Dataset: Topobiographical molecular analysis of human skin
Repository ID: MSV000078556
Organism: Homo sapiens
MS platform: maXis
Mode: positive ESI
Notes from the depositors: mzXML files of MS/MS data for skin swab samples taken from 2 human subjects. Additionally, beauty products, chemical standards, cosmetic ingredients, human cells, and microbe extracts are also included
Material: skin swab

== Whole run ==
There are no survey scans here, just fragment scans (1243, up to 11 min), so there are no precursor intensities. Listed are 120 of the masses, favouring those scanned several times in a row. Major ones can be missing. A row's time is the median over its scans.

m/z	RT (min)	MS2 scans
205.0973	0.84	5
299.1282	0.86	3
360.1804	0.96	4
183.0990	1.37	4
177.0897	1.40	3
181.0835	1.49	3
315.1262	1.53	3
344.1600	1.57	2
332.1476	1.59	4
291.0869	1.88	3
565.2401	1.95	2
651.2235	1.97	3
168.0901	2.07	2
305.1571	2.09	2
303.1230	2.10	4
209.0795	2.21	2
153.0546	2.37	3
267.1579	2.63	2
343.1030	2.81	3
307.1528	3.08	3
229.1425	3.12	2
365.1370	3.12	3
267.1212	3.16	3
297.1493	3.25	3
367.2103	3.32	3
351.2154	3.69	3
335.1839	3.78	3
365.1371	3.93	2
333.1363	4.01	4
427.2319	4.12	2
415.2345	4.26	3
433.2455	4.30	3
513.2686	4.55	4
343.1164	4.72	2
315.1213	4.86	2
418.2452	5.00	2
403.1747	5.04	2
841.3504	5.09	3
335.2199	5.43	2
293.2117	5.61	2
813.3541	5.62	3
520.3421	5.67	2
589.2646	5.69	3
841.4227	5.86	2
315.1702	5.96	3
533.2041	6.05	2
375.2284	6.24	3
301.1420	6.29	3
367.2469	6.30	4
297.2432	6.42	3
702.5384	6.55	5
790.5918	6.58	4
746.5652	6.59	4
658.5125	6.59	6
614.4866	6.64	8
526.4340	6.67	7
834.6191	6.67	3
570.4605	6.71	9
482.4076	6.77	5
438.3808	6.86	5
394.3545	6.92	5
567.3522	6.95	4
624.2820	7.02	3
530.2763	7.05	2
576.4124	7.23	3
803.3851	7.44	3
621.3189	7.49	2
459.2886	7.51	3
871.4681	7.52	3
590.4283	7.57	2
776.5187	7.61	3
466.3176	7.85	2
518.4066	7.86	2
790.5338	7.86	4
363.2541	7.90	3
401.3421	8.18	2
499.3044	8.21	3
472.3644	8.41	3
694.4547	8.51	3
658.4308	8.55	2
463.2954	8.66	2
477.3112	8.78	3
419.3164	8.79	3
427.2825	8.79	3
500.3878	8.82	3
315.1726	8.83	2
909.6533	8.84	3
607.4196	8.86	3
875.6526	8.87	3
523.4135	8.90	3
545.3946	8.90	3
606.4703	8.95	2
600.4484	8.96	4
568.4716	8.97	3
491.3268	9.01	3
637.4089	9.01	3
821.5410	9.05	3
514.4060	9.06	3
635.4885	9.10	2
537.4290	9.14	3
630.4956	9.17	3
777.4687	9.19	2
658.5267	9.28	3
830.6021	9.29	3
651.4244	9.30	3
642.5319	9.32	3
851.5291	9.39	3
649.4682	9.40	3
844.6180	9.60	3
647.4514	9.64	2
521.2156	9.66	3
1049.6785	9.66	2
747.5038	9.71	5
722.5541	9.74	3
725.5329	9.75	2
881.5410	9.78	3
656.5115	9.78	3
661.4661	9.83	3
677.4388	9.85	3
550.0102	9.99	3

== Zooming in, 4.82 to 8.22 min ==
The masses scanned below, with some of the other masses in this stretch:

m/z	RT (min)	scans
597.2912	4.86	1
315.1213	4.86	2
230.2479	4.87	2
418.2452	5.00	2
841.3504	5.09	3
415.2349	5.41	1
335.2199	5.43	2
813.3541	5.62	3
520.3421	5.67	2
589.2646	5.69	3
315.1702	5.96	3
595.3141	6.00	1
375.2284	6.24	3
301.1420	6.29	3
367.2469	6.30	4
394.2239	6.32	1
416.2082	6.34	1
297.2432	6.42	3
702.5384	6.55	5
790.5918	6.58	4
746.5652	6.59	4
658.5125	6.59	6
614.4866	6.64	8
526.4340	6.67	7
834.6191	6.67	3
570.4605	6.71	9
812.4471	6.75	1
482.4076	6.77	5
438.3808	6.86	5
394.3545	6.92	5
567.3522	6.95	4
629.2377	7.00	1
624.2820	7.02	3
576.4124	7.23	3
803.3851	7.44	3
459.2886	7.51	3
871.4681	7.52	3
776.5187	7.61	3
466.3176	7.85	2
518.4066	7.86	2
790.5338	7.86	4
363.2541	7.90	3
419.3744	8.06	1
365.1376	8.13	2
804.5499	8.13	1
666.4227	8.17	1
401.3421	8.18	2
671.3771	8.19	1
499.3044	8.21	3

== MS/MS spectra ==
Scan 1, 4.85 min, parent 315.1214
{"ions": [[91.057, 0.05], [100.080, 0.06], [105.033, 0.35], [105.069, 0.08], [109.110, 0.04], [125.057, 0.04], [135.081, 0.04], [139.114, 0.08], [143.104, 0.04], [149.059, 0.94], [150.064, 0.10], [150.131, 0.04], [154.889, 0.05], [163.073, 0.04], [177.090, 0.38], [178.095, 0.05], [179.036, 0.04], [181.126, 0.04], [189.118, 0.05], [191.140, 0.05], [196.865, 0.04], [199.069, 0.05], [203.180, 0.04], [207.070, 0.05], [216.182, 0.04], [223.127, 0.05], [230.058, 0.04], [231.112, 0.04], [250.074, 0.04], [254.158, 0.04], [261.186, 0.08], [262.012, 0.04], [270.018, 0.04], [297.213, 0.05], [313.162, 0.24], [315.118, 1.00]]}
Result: [M+H]+ of C18H18O5; best candidate, uncertain: Diethylene glycol dibenzoate, O=C(OCCOCCOC(=O)c1ccccc1)c1ccccc1. (p = 0.63).
Chance of each structure for C18H18O5 [M+H]+:
Diethylene glycol dibenzoate, O=C(OCCOCCOC(=O)c1ccccc1)c1ccccc1: 0.63
not listed: 0.37
Annotated peaks:
m/z 315.118 C18H19O5+ precursor
m/z 177.090 C11H13O2+
m/z 163.073 C10H11O2+
m/z 149.059 C9H9O2+
m/z 135.081 C9H11O+
m/z 105.069 C8H9+
m/z 105.033 C7H5O+

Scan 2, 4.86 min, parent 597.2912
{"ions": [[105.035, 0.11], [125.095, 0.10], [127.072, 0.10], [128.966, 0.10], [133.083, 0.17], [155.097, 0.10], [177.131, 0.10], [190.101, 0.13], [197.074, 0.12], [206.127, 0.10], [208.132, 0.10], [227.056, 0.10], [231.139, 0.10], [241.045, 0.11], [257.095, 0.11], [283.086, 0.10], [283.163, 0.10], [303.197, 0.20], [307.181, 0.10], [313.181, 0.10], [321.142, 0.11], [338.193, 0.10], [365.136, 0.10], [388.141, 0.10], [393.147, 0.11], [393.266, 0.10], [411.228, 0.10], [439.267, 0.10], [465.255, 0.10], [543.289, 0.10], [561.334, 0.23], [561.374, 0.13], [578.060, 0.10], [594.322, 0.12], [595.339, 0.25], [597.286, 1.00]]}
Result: Best ion formula, uncertain: C28H46NaO12+. Another ion of the same compound would help confirm this.

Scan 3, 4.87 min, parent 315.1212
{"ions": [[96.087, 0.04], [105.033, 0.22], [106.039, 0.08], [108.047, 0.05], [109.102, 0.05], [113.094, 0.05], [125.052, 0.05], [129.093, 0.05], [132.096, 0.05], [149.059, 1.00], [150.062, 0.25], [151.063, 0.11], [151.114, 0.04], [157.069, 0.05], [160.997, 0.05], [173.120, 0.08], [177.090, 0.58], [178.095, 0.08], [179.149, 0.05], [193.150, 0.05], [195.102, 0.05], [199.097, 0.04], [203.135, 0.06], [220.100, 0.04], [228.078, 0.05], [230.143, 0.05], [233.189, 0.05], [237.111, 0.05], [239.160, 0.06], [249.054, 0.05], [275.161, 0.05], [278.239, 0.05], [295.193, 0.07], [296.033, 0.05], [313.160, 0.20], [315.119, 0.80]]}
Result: Tentatively Diethylene glycol dibenzoate, O=C(OCCOCCOC(=O)c1ccccc1)c1ccccc1 or a related isomer (C18H18O5, [M+H]+). A better scan would help confirm this. (p = 0.54).
Chance of each structure for C18H18O5 [M+H]+:
Diethylene glycol dibenzoate, O=C(OCCOCCOC(=O)c1ccccc1)c1ccccc1: 0.28
not listed: 0.72
Annotated peaks:
m/z 315.119 C18H19O5+ precursor
m/z 249.054 C16H9O3+
m/z 199.097 C10H15O4+
m/z 195.102 C11H15O3+
m/z 177.090 C11H13O2+
m/z 149.059 C9H9O2+
m/z 113.094 C7H13O+
m/z 109.102 C8H13+
m/z 105.033 C7H5O+

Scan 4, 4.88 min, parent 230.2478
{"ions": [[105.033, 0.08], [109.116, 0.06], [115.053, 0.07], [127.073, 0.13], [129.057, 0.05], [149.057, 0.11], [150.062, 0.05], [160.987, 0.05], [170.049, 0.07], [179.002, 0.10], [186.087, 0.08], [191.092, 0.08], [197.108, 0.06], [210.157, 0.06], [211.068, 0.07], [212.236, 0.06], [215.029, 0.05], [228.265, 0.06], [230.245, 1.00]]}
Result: Best ion formula, uncertain: C14H32NO+. A better scan would help confirm this.

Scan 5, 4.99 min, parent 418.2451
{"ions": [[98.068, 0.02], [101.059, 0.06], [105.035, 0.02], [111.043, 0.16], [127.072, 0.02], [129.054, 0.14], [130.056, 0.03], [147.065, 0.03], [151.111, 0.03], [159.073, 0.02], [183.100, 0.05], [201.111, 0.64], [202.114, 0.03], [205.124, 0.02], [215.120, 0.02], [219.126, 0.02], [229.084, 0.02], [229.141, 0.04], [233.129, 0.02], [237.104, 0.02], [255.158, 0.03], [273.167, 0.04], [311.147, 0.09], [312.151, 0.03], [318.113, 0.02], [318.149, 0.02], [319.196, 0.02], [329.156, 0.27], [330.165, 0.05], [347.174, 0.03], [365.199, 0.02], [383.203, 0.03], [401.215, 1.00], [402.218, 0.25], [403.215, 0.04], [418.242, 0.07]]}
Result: Ion formula C20H36NO8+; adduct and structure open. (p = 1.00).
Annotated peaks:
m/z 418.242 C20H36NO8+ precursor
m/z 401.215 C20H33O8+ loss of NH3
m/z 329.156 C16H25O7+ loss of C4H11NO
m/z 201.111 C10H17O4+
m/z 183.100 C10H15O3+
m/z 129.054 C6H9O3+
m/z 111.043 C6H7O2+
m/z 101.059 C5H9O2+

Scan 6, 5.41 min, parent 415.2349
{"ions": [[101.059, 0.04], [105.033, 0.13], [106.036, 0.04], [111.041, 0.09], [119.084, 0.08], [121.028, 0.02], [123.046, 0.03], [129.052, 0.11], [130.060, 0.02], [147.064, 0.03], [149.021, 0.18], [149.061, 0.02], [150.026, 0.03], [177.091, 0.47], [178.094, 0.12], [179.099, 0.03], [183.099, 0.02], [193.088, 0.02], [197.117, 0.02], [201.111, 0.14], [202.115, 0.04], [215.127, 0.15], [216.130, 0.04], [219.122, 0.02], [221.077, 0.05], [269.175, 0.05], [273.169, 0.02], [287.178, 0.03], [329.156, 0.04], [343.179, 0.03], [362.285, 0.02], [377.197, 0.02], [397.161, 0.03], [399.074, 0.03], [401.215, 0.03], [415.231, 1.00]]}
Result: Best ion formula, uncertain: C22H36KN2O3+. Another ion of the same compound would help confirm this. (p = 0.59).
Annotated peaks:
m/z 415.231 C22H36KN2O3+ precursor
m/z 401.215 C21H34KN2O3+ loss of CH2
m/z 343.179 C18H28KN2O2+ loss of C4H8O
m/z 287.178 C17H28KO+
m/z 273.169 C15H26KN2+
m/z 219.122 C11H20KN2+
m/z 197.117 C11H17O3+
m/z 183.099 C10H15O3+
m/z 177.091 C11H13O2+
m/z 149.021 C8H5O3+
m/z 129.052 C6H9O3+
m/z 121.028 C7H5O2+
m/z 119.084 C9H11+
m/z 105.033 C7H5O+
m/z 101.059 C5H9O2+

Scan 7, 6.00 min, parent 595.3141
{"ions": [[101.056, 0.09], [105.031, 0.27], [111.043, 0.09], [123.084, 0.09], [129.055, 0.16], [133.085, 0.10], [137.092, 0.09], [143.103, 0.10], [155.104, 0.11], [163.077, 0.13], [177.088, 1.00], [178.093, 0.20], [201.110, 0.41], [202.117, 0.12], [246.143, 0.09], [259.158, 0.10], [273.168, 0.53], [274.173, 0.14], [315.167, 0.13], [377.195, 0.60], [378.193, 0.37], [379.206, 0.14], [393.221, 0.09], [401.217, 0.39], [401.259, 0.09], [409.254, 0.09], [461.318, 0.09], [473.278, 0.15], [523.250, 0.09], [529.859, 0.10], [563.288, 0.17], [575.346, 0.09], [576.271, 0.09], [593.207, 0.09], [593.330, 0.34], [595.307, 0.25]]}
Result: Best ion formula, uncertain: C31H47O11+. A better scan would help confirm this. (p = 0.65).
Annotated peaks:
m/z 595.307 C31H47O11+ precursor
m/z 563.288 C30H43O10+ loss of CH4O
m/z 523.250 C27H39O10+ loss of C4H8O
m/z 461.318 C28H45O5+
m/z 409.254 C23H37O6+
m/z 401.217 C20H33O8+
m/z 393.221 C22H33O6+
m/z 379.206 C21H31O6+
m/z 377.195 C21H29O6+
m/z 273.168 C14H25O5+
m/z 201.110 C10H17O4+
m/z 177.088 C11H13O2+
m/z 133.085 C6H13O3+
m/z 129.055 C6H9O3+
m/z 111.043 C6H7O2+

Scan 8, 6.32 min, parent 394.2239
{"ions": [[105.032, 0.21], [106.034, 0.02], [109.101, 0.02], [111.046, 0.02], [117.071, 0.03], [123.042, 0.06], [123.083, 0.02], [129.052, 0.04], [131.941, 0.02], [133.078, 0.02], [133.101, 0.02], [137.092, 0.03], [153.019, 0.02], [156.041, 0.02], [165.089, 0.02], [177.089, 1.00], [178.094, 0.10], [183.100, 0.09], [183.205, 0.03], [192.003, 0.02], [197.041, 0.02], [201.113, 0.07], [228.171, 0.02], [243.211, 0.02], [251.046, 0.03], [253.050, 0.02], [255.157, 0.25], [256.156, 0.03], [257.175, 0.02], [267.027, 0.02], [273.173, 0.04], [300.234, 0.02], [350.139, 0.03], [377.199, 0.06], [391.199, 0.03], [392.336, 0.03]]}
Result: Likely formula C21H28O6 ([M+NH4]+, ion C21H32NO6+). (p = 0.91).
Annotated peaks:
m/z 255.157 C14H23O4+
m/z 201.113 C10H17O4+
m/z 183.100 C10H15O3+
m/z 177.089 C11H13O2+
m/z 129.052 C6H9O3+
m/z 123.042 C7H7O2+
m/z 105.032 C7H5O+

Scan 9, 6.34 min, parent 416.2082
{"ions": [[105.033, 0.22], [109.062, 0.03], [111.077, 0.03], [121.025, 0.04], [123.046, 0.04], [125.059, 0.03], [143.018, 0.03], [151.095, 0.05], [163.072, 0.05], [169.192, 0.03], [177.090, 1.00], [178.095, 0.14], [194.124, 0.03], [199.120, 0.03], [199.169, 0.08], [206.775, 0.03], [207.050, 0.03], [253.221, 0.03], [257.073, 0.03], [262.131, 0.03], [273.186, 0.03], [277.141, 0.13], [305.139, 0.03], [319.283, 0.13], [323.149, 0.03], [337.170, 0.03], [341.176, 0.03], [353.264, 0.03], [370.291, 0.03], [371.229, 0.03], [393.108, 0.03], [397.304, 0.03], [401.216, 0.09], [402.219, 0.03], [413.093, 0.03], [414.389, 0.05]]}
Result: Ion formula C21H31NNaO6+; adduct and structure open. Another ion of the same compound would help confirm this. (p = 0.92).
Annotated peaks:
m/z 199.169 C12H23O2+
m/z 177.090 C11H13O2+
m/z 163.072 C8H12NaO2+
m/z 151.095 C6H15O4+
m/z 121.025 C5H6NaO2+
m/z 105.033 C7H5O+

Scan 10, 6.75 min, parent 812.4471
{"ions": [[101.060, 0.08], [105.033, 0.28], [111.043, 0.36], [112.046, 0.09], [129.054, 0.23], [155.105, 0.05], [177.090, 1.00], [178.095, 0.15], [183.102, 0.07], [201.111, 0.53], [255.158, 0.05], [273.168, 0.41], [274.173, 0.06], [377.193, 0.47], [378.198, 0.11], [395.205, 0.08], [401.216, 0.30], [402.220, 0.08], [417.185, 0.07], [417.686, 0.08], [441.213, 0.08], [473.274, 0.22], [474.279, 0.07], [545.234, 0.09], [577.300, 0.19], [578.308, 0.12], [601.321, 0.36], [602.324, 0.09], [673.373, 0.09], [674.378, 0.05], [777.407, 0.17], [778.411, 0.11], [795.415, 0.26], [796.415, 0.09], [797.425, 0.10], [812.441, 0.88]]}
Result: Likely formula C41H62O15 ([M+NH4]+, ion C41H66NO15+). (p = 0.79).
Annotated peaks:
m/z 812.441 C41H66NO15+ precursor
m/z 795.415 C41H63O15+ loss of NH3
m/z 777.407 C41H61O14+ loss of H2O + NH3
m/z 673.373 C34H57O13+
m/z 601.321 C30H49O12+
m/z 578.308 C27H48NO12+
m/z 473.274 C24H41O9+
m/z 401.216 C20H33O8+
m/z 395.205 C21H31O7+
m/z 377.193 C21H29O6+
m/z 273.168 C14H25O5+
m/z 255.158 C14H23O4+
m/z 201.111 C10H17O4+
m/z 183.102 C10H15O3+
m/z 177.090 C11H13O2+
m/z 155.105 C9H15O2+
m/z 129.054 C6H9O3+
m/z 111.043 C6H7O2+
m/z 105.033 C7H5O+
m/z 101.060 C5H9O2+

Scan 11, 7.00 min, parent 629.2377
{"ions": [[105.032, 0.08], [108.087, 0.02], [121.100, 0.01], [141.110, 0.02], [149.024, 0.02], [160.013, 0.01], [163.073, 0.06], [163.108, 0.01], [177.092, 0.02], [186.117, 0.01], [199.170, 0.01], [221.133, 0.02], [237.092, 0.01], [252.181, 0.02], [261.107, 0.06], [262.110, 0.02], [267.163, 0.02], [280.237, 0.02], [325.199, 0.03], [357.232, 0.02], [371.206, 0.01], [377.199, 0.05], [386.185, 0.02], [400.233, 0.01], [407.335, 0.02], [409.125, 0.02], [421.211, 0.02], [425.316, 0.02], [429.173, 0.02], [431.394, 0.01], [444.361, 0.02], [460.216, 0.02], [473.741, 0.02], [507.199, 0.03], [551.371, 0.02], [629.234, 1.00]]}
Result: Likely formula C34H38O10 ([M+Na]+, ion C34H38NaO10+). Another ion of the same compound would help confirm this. (p = 0.91).
Annotated peaks:
m/z 629.234 C34H38NaO10+ precursor
m/z 261.107 C13H18NaO4+
m/z 237.092 C16H13O2+
m/z 221.133 C17H17+
m/z 199.170 C12H23O2+
m/z 163.108 C9H16NaO+
m/z 149.024 C8H5O3+

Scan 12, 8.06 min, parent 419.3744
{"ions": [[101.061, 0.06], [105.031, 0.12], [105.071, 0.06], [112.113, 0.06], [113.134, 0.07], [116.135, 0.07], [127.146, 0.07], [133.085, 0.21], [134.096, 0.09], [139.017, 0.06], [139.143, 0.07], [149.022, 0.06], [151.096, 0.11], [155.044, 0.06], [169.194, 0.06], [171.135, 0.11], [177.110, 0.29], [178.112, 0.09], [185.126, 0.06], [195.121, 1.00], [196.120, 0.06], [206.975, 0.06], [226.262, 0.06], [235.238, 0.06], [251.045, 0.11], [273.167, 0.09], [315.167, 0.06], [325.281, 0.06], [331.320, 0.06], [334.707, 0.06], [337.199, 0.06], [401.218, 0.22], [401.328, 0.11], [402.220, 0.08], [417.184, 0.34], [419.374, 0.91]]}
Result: Likely formula C24H50O5 ([M+H]+, ion C24H51O5+). (p = 0.74).
Chance of each structure for C24H50O5 [M+H]+:
2-[2-[2-(2-hexadecoxyethoxy)ethoxy]ethoxy]ethanol, CCCCCCCCCCCCCCCCOCCOCCOCCOCCO: 0.38
CCCCCCC(CCC(CC)CCCC)OCCOCCOCCOCCO: 0.05
2-[2-[2-(2-hexadecan-6-yloxyethoxy)ethoxy]ethoxy]ethanol, CCCCCCCCCCC(CCCCC)OCCOCCOCCOCCO: 0.05
2-[2-[2-(2-hexadecan-5-yloxyethoxy)ethoxy]ethoxy]ethanol, CCCCCCCCCCCC(CCCC)OCCOCCOCCOCCO: 0.05
not listed: 0.47
Annotated peaks:
m/z 419.374 C24H51O5+ precursor
m/z 331.320 C20H43O3+ loss of C4H8O2
m/z 195.121 C8H19O5+
m/z 169.194 C12H25+
m/z 151.096 C6H15O4+
m/z 127.146 C9H19+
m/z 113.134 C8H17+

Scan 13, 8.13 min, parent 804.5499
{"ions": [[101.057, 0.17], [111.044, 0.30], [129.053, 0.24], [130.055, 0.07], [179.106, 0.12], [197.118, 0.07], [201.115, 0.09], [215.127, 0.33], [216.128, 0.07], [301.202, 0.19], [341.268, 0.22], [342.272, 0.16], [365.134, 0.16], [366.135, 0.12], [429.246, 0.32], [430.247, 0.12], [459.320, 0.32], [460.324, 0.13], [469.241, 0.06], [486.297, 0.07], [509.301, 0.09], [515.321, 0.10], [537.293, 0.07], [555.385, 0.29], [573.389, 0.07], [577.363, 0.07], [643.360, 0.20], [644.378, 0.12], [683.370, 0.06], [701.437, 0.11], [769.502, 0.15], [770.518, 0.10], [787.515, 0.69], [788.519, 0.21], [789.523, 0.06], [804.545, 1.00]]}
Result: Best ion formula, uncertain: C42H78NO13+. (p = 0.65).
Annotated peaks:
m/z 804.545 C42H78NO13+ precursor
m/z 787.515 C42H75O13+ loss of NH3
m/z 769.502 C42H73O12+ loss of H2O + NH3
m/z 701.437 C37H65O12+
m/z 555.385 C31H55O8+
m/z 537.293 C25H45O12+
m/z 515.321 C27H47O9+
m/z 429.246 C22H37O8+
m/z 341.268 C20H37O4+
m/z 215.127 C11H19O4+
m/z 197.118 C11H17O3+
m/z 179.106 C11H15O2+
m/z 129.053 C6H9O3+
m/z 111.044 C6H7O2+

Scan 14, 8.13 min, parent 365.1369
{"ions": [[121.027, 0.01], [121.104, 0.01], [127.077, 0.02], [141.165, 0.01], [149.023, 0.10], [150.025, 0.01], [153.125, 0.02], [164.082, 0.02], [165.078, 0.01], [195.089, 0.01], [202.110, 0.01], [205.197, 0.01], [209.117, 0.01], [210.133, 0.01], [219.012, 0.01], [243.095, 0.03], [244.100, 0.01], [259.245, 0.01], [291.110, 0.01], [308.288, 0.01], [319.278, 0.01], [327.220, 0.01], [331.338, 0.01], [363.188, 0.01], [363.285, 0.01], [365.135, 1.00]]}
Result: Best ion formula, uncertain: C20H22NaO5+. Another ion of the same compound would help confirm this.

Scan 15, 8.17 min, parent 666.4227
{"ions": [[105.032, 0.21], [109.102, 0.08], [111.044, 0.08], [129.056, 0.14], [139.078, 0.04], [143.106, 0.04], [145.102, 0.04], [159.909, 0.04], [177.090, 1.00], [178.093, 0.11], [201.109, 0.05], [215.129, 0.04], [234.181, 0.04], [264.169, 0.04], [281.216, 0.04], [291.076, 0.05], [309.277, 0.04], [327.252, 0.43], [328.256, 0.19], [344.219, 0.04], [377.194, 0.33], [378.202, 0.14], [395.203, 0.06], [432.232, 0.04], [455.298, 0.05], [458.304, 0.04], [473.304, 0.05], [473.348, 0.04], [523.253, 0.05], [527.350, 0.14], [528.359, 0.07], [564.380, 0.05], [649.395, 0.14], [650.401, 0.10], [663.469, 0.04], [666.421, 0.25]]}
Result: Likely formula C36H56O10 ([M+NH4]+, ion C36H60NO10+). (p = 0.80).
Annotated peaks:
m/z 666.421 C36H60NO10+ precursor
m/z 649.395 C36H57O10+ loss of NH3
m/z 564.380 C32H54NO7+
m/z 527.350 C29H51O8+
m/z 523.253 C27H39O10+
m/z 473.304 C25H45O8+
m/z 455.298 C25H43O7+
m/z 395.203 C21H31O7+
m/z 377.194 C21H29O6+
m/z 327.252 C19H35O4+
m/z 309.277 C20H37O2+
m/z 201.109 C10H17O4+
m/z 177.090 C11H13O2+
m/z 143.106 C8H15O2+
m/z 111.044 C6H7O2+
m/z 109.102 C8H13+
m/z 105.032 C7H5O+

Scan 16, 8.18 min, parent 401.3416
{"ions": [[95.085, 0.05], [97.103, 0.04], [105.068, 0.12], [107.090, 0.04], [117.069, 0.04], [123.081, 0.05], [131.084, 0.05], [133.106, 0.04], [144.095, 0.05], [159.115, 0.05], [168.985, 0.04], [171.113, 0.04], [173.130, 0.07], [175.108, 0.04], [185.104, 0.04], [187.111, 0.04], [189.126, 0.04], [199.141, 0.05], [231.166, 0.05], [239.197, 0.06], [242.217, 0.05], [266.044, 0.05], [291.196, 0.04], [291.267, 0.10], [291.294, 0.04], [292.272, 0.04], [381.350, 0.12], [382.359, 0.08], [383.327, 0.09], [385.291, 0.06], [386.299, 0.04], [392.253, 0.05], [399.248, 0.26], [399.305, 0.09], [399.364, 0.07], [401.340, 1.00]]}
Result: Best ion formula, uncertain: C27H45O2+.

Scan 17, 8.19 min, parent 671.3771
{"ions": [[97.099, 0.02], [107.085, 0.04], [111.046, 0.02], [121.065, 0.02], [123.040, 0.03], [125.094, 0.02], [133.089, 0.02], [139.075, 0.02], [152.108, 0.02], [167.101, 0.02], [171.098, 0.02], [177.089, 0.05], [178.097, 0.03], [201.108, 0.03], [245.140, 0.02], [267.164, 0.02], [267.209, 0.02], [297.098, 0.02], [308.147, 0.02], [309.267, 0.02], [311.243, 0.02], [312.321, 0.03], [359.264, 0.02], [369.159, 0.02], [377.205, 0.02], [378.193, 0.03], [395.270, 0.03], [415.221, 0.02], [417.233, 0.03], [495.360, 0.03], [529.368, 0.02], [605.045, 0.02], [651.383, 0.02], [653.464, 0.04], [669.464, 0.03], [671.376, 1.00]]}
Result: Appears at about the same time as scan 15, and together they fit one molecule, C36H56O10, as [M+NH4]+ there and [M+Na]+ here. That would make the ion C36H56NaO10+.

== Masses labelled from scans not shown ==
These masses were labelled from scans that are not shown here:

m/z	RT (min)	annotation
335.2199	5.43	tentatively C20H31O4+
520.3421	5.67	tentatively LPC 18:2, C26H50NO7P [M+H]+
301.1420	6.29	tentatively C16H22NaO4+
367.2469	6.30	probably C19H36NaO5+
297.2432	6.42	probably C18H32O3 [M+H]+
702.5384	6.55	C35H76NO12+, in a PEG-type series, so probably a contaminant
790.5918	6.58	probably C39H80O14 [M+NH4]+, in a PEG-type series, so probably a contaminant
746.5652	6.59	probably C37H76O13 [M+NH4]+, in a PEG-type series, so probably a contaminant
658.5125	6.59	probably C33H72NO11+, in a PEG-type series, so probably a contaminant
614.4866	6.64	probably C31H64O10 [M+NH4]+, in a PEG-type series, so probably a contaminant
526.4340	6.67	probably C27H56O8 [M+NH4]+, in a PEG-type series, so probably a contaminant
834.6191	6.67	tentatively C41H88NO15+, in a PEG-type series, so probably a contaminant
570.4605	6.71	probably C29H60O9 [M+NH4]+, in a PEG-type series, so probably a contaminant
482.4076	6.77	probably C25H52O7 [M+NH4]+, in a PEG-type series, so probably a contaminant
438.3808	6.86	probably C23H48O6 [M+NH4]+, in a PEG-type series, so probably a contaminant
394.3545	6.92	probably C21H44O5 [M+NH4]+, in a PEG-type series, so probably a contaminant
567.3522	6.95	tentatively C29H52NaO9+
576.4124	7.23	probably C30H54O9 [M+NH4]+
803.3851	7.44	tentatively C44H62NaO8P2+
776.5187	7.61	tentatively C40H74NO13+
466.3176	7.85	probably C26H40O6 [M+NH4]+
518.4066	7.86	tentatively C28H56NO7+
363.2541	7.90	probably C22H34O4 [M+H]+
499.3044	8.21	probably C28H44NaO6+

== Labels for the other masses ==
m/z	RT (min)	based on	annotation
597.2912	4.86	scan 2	tentatively C28H46NaO12+
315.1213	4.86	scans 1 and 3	tentatively Diethylene glycol dibenzoate, C18H18O5 [M+H]+, usually a lab contaminant
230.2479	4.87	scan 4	tentatively C14H32NO+
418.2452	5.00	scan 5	C20H36NO8+
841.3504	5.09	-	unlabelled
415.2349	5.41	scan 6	tentatively C22H36KN2O3+
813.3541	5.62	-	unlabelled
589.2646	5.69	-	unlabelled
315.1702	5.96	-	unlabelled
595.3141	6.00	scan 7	tentatively C31H47O11+
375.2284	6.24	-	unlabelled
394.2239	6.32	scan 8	probably C21H28O6 [M+NH4]+
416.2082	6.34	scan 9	probably C21H31NNaO6+
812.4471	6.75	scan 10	probably C41H62O15 [M+NH4]+
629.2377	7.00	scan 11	probably C34H38O10 [M+Na]+
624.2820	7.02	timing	probably [M+NH4]+ of the molecule that gives 629.2377 (C34H38O10)
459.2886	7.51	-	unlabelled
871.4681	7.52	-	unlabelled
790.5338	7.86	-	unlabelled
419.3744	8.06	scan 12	probably C24H50O5 [M+H]+
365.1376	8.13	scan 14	tentatively C20H22NaO5+
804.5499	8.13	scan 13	tentatively C42H78NO13+
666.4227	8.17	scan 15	probably C36H56O10 [M+NH4]+
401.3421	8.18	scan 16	tentatively C27H45O2+
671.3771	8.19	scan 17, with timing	probably [M+Na]+ of the molecule that gives 666.4227 (C36H56O10)

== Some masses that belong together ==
- At 7.00 min, 2 masses probably come from one molecule, C34H38O10: 629.2377 [M+Na]+ and 624.2820 [M+NH4]+.
- At 8.17 min, 2 masses probably come from one molecule, C36H56O10: 666.4227 [M+NH4]+ and 671.3771 [M+Na]+.